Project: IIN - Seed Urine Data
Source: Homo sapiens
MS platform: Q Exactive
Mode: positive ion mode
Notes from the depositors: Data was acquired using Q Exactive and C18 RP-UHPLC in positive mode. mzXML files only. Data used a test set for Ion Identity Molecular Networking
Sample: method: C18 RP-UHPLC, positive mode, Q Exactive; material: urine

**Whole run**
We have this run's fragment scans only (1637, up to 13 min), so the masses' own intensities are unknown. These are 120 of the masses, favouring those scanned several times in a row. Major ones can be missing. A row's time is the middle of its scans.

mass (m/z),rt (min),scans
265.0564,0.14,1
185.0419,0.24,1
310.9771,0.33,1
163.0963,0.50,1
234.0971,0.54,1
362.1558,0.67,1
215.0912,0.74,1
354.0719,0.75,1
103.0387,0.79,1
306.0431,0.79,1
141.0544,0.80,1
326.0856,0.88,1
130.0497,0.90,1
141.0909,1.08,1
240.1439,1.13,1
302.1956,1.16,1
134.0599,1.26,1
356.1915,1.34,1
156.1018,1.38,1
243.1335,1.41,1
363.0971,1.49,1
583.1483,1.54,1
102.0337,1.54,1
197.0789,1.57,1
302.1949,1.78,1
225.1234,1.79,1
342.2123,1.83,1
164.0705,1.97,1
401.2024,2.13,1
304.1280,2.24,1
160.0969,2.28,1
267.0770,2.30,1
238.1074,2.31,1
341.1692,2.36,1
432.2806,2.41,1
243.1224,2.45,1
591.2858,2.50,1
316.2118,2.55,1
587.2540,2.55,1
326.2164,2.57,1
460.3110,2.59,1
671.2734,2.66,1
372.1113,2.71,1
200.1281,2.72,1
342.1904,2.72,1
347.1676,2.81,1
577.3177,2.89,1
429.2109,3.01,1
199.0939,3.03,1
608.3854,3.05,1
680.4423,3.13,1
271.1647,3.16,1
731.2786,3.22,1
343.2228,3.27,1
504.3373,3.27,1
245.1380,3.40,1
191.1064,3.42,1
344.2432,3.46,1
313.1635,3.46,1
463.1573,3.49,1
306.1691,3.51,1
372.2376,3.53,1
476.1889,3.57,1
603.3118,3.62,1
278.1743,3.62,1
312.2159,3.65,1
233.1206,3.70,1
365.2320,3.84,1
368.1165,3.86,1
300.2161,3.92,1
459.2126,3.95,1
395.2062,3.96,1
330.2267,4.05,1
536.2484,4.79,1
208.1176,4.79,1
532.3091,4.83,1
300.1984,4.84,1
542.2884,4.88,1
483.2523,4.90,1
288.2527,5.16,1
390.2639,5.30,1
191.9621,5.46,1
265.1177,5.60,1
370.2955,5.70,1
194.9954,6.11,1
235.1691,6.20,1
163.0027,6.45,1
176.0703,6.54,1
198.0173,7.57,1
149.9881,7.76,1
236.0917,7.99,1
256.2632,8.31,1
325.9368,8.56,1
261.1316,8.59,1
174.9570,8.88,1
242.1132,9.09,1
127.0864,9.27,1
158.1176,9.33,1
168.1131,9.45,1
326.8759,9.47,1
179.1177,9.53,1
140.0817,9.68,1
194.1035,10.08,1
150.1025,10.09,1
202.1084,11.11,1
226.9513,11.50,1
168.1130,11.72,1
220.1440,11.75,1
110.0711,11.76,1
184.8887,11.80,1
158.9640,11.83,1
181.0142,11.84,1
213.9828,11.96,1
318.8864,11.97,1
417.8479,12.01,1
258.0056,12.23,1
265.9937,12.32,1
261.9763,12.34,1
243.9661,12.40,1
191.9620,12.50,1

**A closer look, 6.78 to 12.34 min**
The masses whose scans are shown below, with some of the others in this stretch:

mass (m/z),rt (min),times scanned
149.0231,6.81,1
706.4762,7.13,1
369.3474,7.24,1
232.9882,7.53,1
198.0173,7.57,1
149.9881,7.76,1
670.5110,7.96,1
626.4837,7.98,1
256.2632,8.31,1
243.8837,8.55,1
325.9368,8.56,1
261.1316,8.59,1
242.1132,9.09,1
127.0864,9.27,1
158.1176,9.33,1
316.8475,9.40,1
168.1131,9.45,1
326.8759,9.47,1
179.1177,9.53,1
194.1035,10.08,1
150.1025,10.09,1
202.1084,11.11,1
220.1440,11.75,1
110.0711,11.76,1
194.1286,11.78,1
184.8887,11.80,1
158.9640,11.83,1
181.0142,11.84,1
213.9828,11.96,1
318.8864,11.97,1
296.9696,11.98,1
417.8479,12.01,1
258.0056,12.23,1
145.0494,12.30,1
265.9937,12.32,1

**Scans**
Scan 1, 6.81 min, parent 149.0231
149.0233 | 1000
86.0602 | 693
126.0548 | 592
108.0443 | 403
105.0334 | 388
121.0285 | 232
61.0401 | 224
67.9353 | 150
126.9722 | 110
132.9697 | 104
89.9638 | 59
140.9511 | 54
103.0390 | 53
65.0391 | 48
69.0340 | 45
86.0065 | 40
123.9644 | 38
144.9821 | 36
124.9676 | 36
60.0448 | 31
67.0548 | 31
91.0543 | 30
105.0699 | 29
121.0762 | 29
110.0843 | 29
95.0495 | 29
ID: Mass differences fit CO to 121.0285, CO2 to 105.0334. Ion formula probably C8H5O3+. The call may need more than this one scan.

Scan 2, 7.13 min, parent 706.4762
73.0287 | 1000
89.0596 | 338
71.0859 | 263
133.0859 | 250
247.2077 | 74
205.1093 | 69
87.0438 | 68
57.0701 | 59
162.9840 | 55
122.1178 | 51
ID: Ion formula probably C36H68NO12+. A better scan would help confirm this. (p = 0.59).
Candidates for C36H64O12 [M+NH4]+, with the chance of each:
CCCCCCCCCc1ccc(OCCOCCOCCOCCOCCOCCOCCOCCOCCOCCOC=O)cc1 (in silico) (0.08)
CCCCCCCCCc1ccc(OCCOCCOCCOCCOCCOCCOCCOCCOCCOCC(=O)OC)cc1 (0.04)
CCCCCCCCCc1ccc(OCCOCCOCCOCCOCCOCCOCCOCCOCCOCCC(=O)O)cc1 (0.04)
not listed (0.84)

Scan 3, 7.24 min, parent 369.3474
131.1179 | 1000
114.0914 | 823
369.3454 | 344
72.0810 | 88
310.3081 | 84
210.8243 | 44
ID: Assigned product ions: 131.1179 C6H15N2O+, 114.0914 C6H12NO+, 72.0810 C4H10N+. Tentatively CCCCCCCCCCCCCCCC(=O)NCCCCNC(C)=O or a related isomer (C22H44N2O2, [M+H]+). This structure is predicted, not taken from a compound database. (p = 0.79) Likely class: Carboximidic acids and derivatives.

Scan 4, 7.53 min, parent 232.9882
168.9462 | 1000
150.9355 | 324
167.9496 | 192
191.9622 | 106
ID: Likely inorganic or metal-containing ion. (p = 0.80)

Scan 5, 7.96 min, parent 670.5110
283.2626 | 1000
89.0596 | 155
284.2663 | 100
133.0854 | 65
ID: Likely CCCCCCCCCCCCCCCC(=O)OCCOCCOCCOCCOCCOCCOCCOCCOCCO or a close isomer (C34H68O11, [M+NH4]+). (p = 0.70) Likely class: Fatty Acyls.

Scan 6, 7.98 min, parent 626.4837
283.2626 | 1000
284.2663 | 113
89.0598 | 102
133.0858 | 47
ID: Likely CCCCCCCCCCCCCCCC(=O)OCCOCCOCCOCCOCCOCCOCCOCCO or a close isomer (C32H64O10, [M+NH4]+). (p = 0.79) Likely class: Fatty Acyls.

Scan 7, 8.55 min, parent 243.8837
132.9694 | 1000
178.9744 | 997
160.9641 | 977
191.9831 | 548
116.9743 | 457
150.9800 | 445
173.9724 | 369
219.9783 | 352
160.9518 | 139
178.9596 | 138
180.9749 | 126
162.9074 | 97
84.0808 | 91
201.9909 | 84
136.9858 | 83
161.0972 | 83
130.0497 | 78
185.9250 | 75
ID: Likely inorganic or metal-containing ion. (p = 0.80)

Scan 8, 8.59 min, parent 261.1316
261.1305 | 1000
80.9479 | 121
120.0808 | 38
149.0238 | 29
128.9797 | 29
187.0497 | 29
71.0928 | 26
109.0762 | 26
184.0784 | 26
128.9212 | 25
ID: By mass alone: 120.0808 C8H10N+, 109.0762 C6H9N2+. Commonly read as 120.0808 (phenylalanine immonium), though other structures fit.

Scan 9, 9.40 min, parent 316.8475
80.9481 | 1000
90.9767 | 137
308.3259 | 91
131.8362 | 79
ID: Likely inorganic or metal-containing ion. (p = 0.65)

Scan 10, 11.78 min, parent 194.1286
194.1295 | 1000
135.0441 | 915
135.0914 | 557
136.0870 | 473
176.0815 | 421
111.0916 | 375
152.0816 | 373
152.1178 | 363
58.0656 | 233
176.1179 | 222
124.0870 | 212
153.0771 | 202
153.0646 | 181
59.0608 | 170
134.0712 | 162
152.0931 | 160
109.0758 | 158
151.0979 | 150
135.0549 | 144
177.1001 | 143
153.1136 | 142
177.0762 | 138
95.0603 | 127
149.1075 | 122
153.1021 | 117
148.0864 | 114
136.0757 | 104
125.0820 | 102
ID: Mass differences fit H2O to 176.1179, C2H2O to 152.1178, C3H6 to 152.0816, C3H9N to 135.0549. Ion formula probably C10H16N3O+. (p = 0.52)

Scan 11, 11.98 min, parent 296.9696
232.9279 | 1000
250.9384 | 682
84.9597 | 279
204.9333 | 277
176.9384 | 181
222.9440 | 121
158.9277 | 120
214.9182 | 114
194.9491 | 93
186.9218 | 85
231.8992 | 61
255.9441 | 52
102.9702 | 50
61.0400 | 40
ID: Likely inorganic or metal-containing ion. (p = 0.80)

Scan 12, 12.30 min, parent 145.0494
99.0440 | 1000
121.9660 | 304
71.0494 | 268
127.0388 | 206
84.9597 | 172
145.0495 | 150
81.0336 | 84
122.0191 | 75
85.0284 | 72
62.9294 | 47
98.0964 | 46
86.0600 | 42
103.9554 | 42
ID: Mass differences fit H2O to 127.0388, CH2O2 to 99.0440, C2H2O3 to 71.0494. Ion formula C6H9O4+; adduct and structure open. A better scan would help confirm this. (p = 0.98)

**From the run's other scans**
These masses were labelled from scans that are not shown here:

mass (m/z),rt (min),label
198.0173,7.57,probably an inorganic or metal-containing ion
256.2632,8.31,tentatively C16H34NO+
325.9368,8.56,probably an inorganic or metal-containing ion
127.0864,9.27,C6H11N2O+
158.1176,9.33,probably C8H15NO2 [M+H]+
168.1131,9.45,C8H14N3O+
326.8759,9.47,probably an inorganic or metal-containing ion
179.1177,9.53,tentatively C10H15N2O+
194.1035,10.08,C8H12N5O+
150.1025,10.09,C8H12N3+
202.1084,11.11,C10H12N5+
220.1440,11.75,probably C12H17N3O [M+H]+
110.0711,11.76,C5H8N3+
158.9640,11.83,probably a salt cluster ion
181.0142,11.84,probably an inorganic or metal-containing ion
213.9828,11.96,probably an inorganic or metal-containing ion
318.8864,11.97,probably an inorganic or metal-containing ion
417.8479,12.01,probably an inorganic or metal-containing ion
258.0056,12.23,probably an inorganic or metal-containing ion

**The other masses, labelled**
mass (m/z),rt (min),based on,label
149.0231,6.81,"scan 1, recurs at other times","tentatively C8H5O3+ (perhaps background, or a peak's tail)"
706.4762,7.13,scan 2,tentatively C36H68NO12+
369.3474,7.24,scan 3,"tentatively CCCCCCCCCCCCCCCC(=O)NCCCCNC(C)=O or an isomer, C22H44N2O2 [M+H]+"
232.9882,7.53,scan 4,probably an inorganic or metal-containing ion
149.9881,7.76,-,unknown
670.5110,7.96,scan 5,"likely CCCCCCCCCCCCCCCC(=O)OCCOCCOCCOCCOCCOCCOCCOCCOCCO or an isomer, C34H68O11 [M+NH4]+, usually a lab contaminant"
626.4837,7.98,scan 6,"likely CCCCCCCCCCCCCCCC(=O)OCCOCCOCCOCCOCCOCCOCCOCCO or an isomer, C32H64O10 [M+NH4]+, usually a lab contaminant"
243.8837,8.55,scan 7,probably an inorganic or metal-containing ion
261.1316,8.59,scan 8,unknown
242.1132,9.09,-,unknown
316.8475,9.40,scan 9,probably an inorganic or metal-containing ion
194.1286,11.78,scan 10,tentatively C10H16N3O+
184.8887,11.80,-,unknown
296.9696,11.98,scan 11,probably an inorganic or metal-containing ion
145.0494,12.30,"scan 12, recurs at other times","probably C6H9O4+ (perhaps background, or a peak's tail)"
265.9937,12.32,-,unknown